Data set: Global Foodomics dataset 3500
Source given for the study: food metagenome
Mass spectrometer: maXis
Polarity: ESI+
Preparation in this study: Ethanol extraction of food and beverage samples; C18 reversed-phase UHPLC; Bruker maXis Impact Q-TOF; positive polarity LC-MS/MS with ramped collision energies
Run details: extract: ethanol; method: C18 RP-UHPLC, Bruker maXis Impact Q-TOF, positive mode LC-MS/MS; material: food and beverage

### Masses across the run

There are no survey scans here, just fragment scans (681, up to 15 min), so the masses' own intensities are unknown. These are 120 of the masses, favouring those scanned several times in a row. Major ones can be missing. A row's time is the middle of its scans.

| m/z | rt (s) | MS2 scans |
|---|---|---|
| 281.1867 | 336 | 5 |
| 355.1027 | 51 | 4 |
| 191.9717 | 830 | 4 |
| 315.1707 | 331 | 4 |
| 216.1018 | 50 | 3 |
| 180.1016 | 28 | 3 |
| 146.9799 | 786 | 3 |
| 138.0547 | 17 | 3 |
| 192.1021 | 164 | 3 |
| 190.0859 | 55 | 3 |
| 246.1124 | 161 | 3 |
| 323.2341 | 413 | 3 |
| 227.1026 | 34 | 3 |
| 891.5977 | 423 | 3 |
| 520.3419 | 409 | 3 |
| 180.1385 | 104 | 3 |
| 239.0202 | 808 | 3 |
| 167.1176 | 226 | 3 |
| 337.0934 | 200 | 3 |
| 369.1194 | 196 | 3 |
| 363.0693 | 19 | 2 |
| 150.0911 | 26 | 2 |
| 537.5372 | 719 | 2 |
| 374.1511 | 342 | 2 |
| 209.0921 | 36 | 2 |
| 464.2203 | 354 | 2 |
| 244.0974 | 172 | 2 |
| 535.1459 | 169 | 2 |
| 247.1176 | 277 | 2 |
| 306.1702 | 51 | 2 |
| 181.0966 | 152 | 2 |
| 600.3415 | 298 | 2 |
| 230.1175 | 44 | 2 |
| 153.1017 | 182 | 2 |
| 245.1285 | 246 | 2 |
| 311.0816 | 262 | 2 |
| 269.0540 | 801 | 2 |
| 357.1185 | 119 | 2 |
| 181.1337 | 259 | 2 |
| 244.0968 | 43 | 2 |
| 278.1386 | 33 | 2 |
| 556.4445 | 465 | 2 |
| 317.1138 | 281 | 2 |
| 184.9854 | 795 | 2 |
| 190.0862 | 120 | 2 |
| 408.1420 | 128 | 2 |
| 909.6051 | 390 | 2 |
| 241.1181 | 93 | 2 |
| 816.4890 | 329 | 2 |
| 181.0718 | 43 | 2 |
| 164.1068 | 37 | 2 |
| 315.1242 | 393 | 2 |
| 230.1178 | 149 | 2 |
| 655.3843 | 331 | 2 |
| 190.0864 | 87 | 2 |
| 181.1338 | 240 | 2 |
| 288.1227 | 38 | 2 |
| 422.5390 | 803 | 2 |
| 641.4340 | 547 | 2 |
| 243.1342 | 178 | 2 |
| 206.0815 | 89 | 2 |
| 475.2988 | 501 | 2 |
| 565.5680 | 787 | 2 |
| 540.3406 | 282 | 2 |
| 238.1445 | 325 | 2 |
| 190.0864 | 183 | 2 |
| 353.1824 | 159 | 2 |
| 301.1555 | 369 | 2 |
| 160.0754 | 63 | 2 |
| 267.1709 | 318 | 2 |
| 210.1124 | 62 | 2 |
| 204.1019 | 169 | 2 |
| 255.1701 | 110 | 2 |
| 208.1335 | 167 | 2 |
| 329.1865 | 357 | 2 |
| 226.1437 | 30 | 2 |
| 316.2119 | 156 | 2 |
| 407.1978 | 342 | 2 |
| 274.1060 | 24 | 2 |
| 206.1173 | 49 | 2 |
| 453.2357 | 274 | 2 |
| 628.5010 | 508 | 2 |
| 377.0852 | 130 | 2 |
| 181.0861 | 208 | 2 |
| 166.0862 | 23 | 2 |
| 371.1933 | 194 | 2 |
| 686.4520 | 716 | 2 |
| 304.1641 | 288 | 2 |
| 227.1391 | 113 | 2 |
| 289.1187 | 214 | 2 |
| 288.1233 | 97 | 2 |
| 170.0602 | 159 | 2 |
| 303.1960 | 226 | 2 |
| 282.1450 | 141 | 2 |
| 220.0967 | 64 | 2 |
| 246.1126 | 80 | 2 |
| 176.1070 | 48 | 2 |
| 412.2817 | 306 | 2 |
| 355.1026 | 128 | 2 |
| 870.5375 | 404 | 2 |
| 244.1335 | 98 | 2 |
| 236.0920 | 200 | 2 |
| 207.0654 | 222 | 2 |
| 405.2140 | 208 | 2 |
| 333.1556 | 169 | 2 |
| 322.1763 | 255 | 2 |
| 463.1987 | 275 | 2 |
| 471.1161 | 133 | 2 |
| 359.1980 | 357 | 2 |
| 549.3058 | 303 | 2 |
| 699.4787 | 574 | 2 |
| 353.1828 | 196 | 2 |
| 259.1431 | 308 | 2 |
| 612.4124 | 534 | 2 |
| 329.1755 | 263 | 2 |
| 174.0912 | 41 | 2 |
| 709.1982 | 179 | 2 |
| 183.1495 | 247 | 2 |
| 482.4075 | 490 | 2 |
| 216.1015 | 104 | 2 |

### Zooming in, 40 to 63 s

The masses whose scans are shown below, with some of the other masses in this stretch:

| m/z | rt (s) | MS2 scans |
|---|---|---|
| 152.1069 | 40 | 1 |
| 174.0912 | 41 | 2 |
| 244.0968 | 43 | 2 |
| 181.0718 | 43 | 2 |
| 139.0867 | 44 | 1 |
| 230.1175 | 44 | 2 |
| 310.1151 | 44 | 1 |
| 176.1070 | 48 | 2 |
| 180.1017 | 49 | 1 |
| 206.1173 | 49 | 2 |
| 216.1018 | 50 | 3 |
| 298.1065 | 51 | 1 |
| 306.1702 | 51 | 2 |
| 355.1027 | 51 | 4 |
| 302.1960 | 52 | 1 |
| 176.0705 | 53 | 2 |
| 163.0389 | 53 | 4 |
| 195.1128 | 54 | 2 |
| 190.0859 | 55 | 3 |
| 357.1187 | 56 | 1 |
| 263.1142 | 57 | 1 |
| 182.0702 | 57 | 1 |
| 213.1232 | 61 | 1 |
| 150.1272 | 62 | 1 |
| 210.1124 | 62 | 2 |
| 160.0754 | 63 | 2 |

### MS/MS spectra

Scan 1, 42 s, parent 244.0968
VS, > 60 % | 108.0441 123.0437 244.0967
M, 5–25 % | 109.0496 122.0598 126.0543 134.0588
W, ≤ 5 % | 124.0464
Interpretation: C14H14NO3+; most likely C14H13NO3 as [M+H]+. No structure assigned. Estimated probability 0.82.
Peak assignments:
108.0441 C6H6NO+
122.0598 C7H8NO+
123.0437 C7H7O2+
126.0543 C6H8NO2+
244.0967 C14H14NO3+ (precursor)

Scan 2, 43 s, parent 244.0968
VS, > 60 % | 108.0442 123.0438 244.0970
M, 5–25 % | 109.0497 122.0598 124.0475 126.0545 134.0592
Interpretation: C14H14NO3+; most likely C14H13NO3 as [M+H]+. No structure assigned. Estimated probability 0.82.
Peak assignments:
108.0442 C6H6NO+
122.0598 C7H8NO+
123.0438 C7H7O2+
126.0545 C6H8NO2+
134.0592 C8H8NO+
244.0970 C14H14NO3+ (precursor)

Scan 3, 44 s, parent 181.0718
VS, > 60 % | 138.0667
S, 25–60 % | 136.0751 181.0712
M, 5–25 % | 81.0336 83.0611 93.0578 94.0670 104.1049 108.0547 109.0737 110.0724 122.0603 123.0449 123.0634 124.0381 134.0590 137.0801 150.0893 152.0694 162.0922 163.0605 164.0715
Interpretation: Tentatively Theobromine, Cn1cnc2c1c(=O)[nH]c(=O)n2C (C7H8N4O2, [M+H]+). Estimated probability 0.58. Class: Imidazopyrimidines.
Peak assignments:
81.0336 C5H5O+
83.0611 C4H7N2+ loss of C3H2N2O2
93.0578 C6H7N+•
108.0547 C5H6N3+ loss of C2H3NO2
124.0381 C4H4N4O+•
134.0590 C6H6N4+•
136.0751 C6H8N4+•
138.0667 C6H8N3O+ loss of HNCO
163.0605 C7H7N4O+ loss of H2O
181.0712 C7H9N4O2+ (precursor)
Chance of each structure for C7H8N4O2 [M+H]+:
Theobromine, Cn1cnc2c1c(=O)[nH]c(=O)n2C (0.58)
none of these (0.42)

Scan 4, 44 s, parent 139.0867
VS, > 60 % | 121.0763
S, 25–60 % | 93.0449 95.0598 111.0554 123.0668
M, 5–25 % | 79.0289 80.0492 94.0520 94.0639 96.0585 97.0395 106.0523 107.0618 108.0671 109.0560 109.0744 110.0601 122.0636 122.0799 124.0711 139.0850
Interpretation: C7H11N2O+; most likely C7H10N2O as [M+H]+. No structure assigned. Estimated probability 0.99.
Peak assignments:
79.0289 C4H3N2+ loss of C3H8O
80.0492 C5H6N+ loss of C2H5NO
93.0449 C5H5N2+ loss of C2H6O
94.0520 C5H6N2+•
95.0598 C5H7N2+ loss of C2H4O
97.0395 C4H5N2O+ loss of C3H6
106.0523 C6H6N2+•
108.0671 C6H8N2+•
110.0601 C6H8NO+ loss of CH3N
111.0554 C5H7N2O+ loss of C2H4
121.0763 C7H9N2+ loss of H2O
123.0668 C7H9NO+•
139.0850 C7H11N2O+ (precursor)
Chance of each structure for C7H10N2O [M+H]+:
CCc1nccnc1CO (in silico) (0.13)
none of these (0.87)

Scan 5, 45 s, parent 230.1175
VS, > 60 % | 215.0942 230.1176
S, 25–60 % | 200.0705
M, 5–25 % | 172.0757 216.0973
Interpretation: C14H16NO2+; most likely C14H15NO2 as [M+H]+. No structure assigned. Estimated probability 0.98.
Peak assignments:
172.0757 C11H10NO+ loss of C3H6O
200.0705 C12H10NO2+ loss of C2H6
215.0942 C13H13NO2+•
230.1176 C14H16NO2+ (precursor)

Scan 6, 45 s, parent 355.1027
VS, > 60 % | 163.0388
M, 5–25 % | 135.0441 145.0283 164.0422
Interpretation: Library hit: Chlorogenic Acid; C16H18O9; [M+H]+; O=C(C=Cc1ccc(O)c(O)c1)OC1CC(O)(C(=O)O)CC(O)C1O. Alternative with the same formula: Cryptochlorogenic acid (O=C(C=Cc1ccc(O)c(O)c1)OC1C(O)CC(O)(C(=O)O)CC1O). Class: Organic oxygen compounds > Organooxygen compounds.
Peak assignments:
135.0441 C8H7O2+
145.0283 C9H5O2+
163.0388 C9H7O3+

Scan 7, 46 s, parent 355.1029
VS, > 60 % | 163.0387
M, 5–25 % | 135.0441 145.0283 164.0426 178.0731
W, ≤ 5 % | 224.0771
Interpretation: Chlorogenic Acid, C16H18O9, [M+H]+, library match (level 2). SMILES O=C(C=Cc1ccc(O)c(O)c1)OC1CC(O)(C(=O)O)CC(O)C1O Alternative with the same formula: Cryptochlorogenic acid (O=C(C=Cc1ccc(O)c(O)c1)OC1C(O)CC(O)(C(=O)O)CC1O). Belongs to Organic oxygen compounds > Organooxygen compounds.
Peak assignments:
135.0441 C8H7O2+
145.0283 C9H5O2+
163.0387 C9H7O3+

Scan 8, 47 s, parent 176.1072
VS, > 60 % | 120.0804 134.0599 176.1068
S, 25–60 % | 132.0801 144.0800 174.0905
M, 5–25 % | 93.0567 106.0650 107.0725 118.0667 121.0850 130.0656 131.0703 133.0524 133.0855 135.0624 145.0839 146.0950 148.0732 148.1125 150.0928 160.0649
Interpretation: C11H14NO+; most likely C11H13NO as [M+H]+. No structure assigned. Estimated probability 0.91.
Peak assignments:
106.0650 C7H8N+ loss of C4H6O
107.0725 C7H9N+•
120.0804 C8H10N+ loss of C3H4O
130.0656 C9H8N+ loss of C2H6O
132.0801 C9H10N+ loss of C2H4O
134.0599 C8H8NO+ loss of C3H6
144.0800 C10H10N+ loss of CH4O
148.1125 C10H14N+ loss of CO
176.1068 C11H14NO+ (precursor)

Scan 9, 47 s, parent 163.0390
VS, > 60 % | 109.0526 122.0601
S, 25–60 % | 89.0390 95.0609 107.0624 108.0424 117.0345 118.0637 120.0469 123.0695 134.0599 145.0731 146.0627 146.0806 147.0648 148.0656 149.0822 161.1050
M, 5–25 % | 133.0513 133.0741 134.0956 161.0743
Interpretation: Tentative composition C9H7O3+. Some main peaks are unassigned, so the spectrum may be mixed.

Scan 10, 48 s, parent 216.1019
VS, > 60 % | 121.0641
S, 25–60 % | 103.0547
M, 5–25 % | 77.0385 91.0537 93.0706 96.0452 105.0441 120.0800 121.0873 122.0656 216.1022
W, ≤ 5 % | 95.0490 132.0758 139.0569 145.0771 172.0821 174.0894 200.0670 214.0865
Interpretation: Composition C13H14NO2+; not identified further. Estimated probability 1.00.
Peak assignments:
77.0385 C6H5+
91.0537 C7H7+
93.0706 C7H9+
95.0490 C6H7O+
96.0452 C5H6NO+
103.0547 C8H7+
120.0800 C8H10N+ loss of C5H4O2
121.0641 C8H9O+ loss of C5H5NO
216.1022 C13H14NO2+ (precursor)

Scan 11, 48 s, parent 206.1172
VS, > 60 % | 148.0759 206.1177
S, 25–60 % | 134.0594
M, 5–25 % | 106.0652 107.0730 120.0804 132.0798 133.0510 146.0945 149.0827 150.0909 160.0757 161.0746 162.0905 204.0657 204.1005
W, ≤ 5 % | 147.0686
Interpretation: C12H16NO2+; most likely C12H15NO2 as [M+H]+. No structure assigned. Estimated probability 0.79.
Peak assignments:
106.0652 C7H8N+
107.0730 C7H9N+•
120.0804 C8H10N+ loss of C4H6O2
132.0798 C9H10N+ loss of C3H6O2
134.0594 C8H8NO+ loss of C4H8O
148.0759 C9H10NO+ loss of C3H6O
149.0827 C9H11NO+•
150.0909 C9H12NO+ loss of C3H4O
160.0757 C10H10NO+ loss of C2H6O
162.0905 C10H12NO+ loss of C2H4O
206.1177 C12H16NO2+ (precursor)

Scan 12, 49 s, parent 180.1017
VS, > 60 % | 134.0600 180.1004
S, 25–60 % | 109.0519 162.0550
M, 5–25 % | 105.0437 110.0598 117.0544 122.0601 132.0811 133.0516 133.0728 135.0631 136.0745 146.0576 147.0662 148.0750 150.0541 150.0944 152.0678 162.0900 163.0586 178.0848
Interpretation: C10H14NO2+; most likely C10H13NO2 as [M+H]+. No structure assigned. Estimated probability 0.84.
Peak assignments:
109.0519 C6H7NO+•
110.0598 C6H8NO+ loss of C4H6O
122.0601 C7H8NO+ loss of C3H6O
132.0811 C9H10N+ loss of CH4O2
133.0516 C8H7NO+•
134.0600 C8H8NO+ loss of C2H6O
148.0750 C9H10NO+ loss of CH4O
150.0541 C8H8NO2+ loss of C2H6
180.1004 C10H14NO2+ (precursor)

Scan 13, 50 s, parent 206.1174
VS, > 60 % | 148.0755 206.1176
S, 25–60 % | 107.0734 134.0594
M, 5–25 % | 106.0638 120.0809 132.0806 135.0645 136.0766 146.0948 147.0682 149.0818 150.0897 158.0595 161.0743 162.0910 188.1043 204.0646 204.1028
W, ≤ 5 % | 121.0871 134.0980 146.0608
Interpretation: C12H16NO2+; most likely C12H15NO2 as [M+H]+. No structure assigned. Estimated probability 0.78.
Peak assignments:
107.0734 C7H9N+•
120.0809 C8H10N+ loss of C4H6O2
132.0806 C9H10N+ loss of C3H6O2
134.0594 C8H8NO+ loss of C4H8O
146.0608 C9H8NO+ loss of C3H8O
148.0755 C9H10NO+ loss of C3H6O
158.0595 C10H8NO+
162.0910 C10H12NO+ loss of C2H4O
206.1176 C12H16NO2+ (precursor)

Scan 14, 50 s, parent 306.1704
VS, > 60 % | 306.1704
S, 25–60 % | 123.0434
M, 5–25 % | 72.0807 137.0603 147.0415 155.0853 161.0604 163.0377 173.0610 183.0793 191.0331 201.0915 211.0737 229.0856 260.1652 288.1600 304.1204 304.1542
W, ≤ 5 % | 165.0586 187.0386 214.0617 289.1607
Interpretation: Composition C17H24NO4+; not identified further. Estimated probability 0.93.
Peak assignments:
72.0807 C4H10N+
123.0434 C7H7O2+
137.0603 C8H9O2+
155.0853 C12H11+
161.0604 C10H9O2+
191.0331 C10H7O4+
201.0915 C13H13O2+
229.0856 C14H13O3+
260.1652 C16H22NO2+ loss of CH2O2
288.1600 C17H22NO3+ loss of H2O
306.1704 C17H24NO4+ (precursor)

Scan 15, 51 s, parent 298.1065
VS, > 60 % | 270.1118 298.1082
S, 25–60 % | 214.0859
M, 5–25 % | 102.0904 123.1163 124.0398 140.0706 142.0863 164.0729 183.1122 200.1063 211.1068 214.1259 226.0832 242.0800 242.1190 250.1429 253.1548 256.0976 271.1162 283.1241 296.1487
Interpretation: Mass differences fit CO to 270.1118. By mass alone: 140.0706 C7H10NO2+, 124.0398 C6H6NO2+. Tentative formulas, best first: C17H16NO4+, score 0.12.

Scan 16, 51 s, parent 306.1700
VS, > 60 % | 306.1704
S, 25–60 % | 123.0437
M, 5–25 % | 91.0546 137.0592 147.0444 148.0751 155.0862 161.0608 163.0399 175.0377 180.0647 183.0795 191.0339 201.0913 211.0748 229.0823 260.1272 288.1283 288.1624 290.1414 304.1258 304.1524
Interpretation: Composition C17H24NO4+; not identified further. Estimated probability 0.93.
Peak assignments:
91.0546 C7H7+
123.0437 C7H7O2+
137.0592 C8H9O2+
147.0444 C9H7O2+
148.0751 C9H10NO+
155.0862 C12H11+
175.0377 C10H7O3+
180.0647 C9H10NO3+
191.0339 C10H7O4+
201.0913 C13H13O2+
211.0748 C14H11O2+
260.1272 C15H18NO3+ loss of C2H6O
306.1704 C17H24NO4+ (precursor)

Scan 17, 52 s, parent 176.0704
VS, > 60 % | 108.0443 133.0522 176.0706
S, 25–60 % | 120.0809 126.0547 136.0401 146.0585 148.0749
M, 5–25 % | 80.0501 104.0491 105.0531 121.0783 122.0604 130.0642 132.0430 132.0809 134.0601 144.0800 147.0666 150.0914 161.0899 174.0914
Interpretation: Tentative composition C10H10NO2+. May be an in-source fragment. Estimated probability 0.57.
Peak assignments:
80.0501 C5H6N+ loss of C5H4O2
104.0491 C7H6N+ loss of C3H4O2
108.0443 C6H6NO+ loss of C4H4O
120.0809 C8H10N+ loss of C2O2
122.0604 C7H8NO+ loss of C3H2O
126.0547 C6H8NO2+ loss of C4H2
130.0642 C9H8N+ loss of CH2O2
132.0809 C9H10N+ loss of CO2
133.0522 C8H7NO+•
134.0601 C8H8NO+ loss of C2H2O
136.0401 C7H6NO2+ loss of C3H4
148.0749 C9H10NO+ loss of CO
176.0706 C10H10NO2+ (precursor)

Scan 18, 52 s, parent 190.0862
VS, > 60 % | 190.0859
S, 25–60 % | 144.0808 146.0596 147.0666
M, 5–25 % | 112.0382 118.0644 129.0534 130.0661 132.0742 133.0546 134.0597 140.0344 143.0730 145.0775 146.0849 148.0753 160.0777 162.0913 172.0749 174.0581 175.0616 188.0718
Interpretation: C11H12NO2+; most likely C11H11NO2 as [M+H]+. No structure assigned. Estimated probability 0.71.
Peak assignments:
112.0382 C5H6NO2+ loss of C6H6
118.0644 C8H8N+ loss of C3H4O2
134.0597 C8H8NO+ loss of C3H4O
143.0730 C10H9N+•
144.0808 C10H10N+ loss of CH2O2
146.0596 C9H8NO+ loss of C2H4O
148.0753 C9H10NO+ loss of C2H2O
162.0913 C10H12NO+ loss of CO
172.0749 C11H10NO+ loss of H2O
175.0616 C10H9NO2+•
190.0859 C11H12NO2+ (precursor)

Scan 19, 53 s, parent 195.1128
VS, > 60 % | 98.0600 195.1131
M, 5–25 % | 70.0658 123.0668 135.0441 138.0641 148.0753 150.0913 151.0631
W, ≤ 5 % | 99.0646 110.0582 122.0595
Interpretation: Composition C10H15N2O2+; not identified further. Estimated probability 0.98.
Peak assignments:
70.0658 C4H8N+
98.0600 C5H8NO+ loss of C5H7NO
122.0595 C7H8NO+ loss of C3H7NO
135.0441 C8H7O2+ loss of C2H8N2
148.0753 C9H10NO+ loss of CH5NO
150.0913 C9H12NO+ loss of CH3NO
151.0631 C8H9NO2+•
195.1131 C10H15N2O2+ (precursor)

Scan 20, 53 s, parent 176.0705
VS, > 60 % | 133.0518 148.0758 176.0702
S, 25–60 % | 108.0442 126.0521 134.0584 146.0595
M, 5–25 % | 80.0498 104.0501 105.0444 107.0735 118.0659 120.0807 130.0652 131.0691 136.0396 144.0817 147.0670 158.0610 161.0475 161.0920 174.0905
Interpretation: Tentative composition C10H10NO2+. This spectrum alone may not be enough to confirm it. Estimated probability 0.76.
Peak assignments:
80.0498 C5H6N+ loss of C5H4O2
104.0501 C7H6N+ loss of C3H4O2
107.0735 C7H9N+•
108.0442 C6H6NO+ loss of C4H4O
118.0659 C8H8N+ loss of C2H2O2
120.0807 C8H10N+ loss of C2O2
130.0652 C9H8N+ loss of CH2O2
133.0518 C8H7NO+•
136.0396 C7H6NO2+ loss of C3H4
146.0595 C9H8NO+ loss of CH2O
147.0670 C9H9NO+•
148.0758 C9H10NO+ loss of CO
161.0475 C9H7NO2+•
176.0702 C10H10NO2+ (precursor)

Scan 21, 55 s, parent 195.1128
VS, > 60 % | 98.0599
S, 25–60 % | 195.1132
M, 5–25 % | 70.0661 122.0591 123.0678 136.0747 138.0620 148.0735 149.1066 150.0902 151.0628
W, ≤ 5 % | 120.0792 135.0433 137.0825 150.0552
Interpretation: Composition C10H15N2O2+; not identified further. Estimated probability 0.98.
Peak assignments:
70.0661 C4H8N+
98.0599 C5H8NO+ loss of C5H7NO
122.0591 C7H8NO+ loss of C3H7NO
135.0433 C8H7O2+ loss of C2H8N2
136.0747 C8H10NO+ loss of C2H5NO
149.1066 C9H13N2+ loss of CH2O2
150.0552 C8H8NO2+ loss of C2H7N
150.0902 C9H12NO+ loss of CH3NO
151.0628 C8H9NO2+•
195.1132 C10H15N2O2+ (precursor)

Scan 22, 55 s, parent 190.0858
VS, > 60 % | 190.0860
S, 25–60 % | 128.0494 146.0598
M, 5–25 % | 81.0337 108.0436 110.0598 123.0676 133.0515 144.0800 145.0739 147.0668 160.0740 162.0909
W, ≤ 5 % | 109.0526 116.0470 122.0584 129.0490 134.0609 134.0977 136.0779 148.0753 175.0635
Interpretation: Composition C11H12NO2+; not identified further. Estimated probability 0.94.
Peak assignments:
81.0337 C5H5O+
108.0436 C6H6NO+ loss of C5H6O
109.0526 C6H7NO+•
110.0598 C6H8NO+ loss of C5H4O
123.0676 C7H9NO+•
128.0494 C9H6N+ loss of C2H6O2
133.0515 C8H7NO+•
134.0609 C8H8NO+ loss of C3H4O
144.0800 C10H10N+ loss of CH2O2
146.0598 C9H8NO+ loss of C2H4O
147.0668 C9H9NO+•
148.0753 C9H10NO+ loss of C2H2O
162.0909 C10H12NO+ loss of CO
175.0635 C10H9NO2+•
190.0860 C11H12NO2+ (precursor)

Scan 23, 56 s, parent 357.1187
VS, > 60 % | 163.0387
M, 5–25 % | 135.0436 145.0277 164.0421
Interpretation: C16H21O9+; most likely C16H20O9 as [M+H]+. No structure assigned. Estimated probability 0.98.
Peak assignments:
135.0436 C8H7O2+
145.0277 C9H5O2+
163.0387 C9H7O3+

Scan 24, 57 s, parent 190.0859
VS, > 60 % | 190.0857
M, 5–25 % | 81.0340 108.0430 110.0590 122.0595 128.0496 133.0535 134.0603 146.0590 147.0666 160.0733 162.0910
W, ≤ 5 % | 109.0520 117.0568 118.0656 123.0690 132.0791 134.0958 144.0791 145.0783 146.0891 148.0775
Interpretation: Composition C11H12NO2+; not identified further. Estimated probability 0.99.
Peak assignments:
81.0340 C5H5O+
109.0520 C6H7NO+•
110.0590 C6H8NO+ loss of C5H4O
117.0568 C8H7N+•
118.0656 C8H8N+ loss of C3H4O2
122.0595 C7H8NO+ loss of C4H4O
128.0496 C9H6N+ loss of C2H6O2
134.0603 C8H8NO+ loss of C3H4O
134.0958 C9H12N+ loss of C2O2
146.0590 C9H8NO+ loss of C2H4O
162.0910 C10H12NO+ loss of CO
190.0857 C11H12NO2+ (precursor)

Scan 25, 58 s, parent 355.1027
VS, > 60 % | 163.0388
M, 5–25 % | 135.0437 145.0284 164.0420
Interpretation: Putatively Chlorogenic Acid (C16H18O9, [M+H]+): O=C(C=Cc1ccc(O)c(O)c1)OC1CC(O)(C(=O)O)CC(O)C1O Could also be Cryptochlorogenic acid (O=C(C=Cc1ccc(O)c(O)c1)OC1C(O)CC(O)(C(=O)O)CC1O). Compound class: Organic oxygen compounds > Organooxygen compounds.
Peak assignments:
135.0437 C8H7O2+
145.0284 C9H5O2+
163.0388 C9H7O3+

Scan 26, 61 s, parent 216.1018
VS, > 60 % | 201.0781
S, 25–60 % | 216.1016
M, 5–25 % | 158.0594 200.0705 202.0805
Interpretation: C13H14NO2+; most likely C13H13NO2 as [M+H]+. No structure assigned. Estimated probability 0.82.
Peak assignments:
158.0594 C10H8NO+ loss of C3H6O
200.0705 C12H10NO2+ loss of CH4
201.0781 C12H11NO2+•
216.1016 C13H14NO2+ (precursor)

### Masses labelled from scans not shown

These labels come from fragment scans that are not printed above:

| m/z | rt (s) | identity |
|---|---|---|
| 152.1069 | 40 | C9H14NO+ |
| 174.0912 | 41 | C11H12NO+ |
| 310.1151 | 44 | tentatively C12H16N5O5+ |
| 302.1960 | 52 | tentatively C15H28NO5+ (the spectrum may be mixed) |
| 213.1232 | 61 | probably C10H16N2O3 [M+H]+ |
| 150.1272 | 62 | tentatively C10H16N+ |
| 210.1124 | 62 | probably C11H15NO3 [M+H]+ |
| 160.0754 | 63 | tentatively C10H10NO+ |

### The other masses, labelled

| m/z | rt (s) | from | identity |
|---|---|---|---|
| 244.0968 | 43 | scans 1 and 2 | probably C14H13NO3 [M+H]+ |
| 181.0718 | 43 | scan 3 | tentatively Theobromine, C7H8N4O2 [M+H]+ |
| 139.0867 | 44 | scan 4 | probably C7H10N2O [M+H]+ |
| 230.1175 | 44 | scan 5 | probably C14H15NO2 [M+H]+ |
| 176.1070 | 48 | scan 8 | probably C11H13NO [M+H]+ |
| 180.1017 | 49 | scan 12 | probably C10H13NO2 [M+H]+ |
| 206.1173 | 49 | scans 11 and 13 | probably C12H15NO2 [M+H]+ |
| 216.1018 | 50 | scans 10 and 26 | probably C13H13NO2 [M+H]+ |
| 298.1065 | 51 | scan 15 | unassigned |
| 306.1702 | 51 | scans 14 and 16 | C17H24NO4+ |
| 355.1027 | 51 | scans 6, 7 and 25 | putatively Chlorogenic Acid or an isomer, C16H18O9 [M+H]+ |
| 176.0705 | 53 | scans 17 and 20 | tentatively C10H10NO2+ |
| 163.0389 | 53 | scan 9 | tentatively C9H7O3+ (the spectrum may be mixed) |
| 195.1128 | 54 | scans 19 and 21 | C10H15N2O2+ |
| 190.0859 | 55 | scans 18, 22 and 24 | probably C11H11NO2 [M+H]+ |
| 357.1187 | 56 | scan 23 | probably C16H20O9 [M+H]+ |
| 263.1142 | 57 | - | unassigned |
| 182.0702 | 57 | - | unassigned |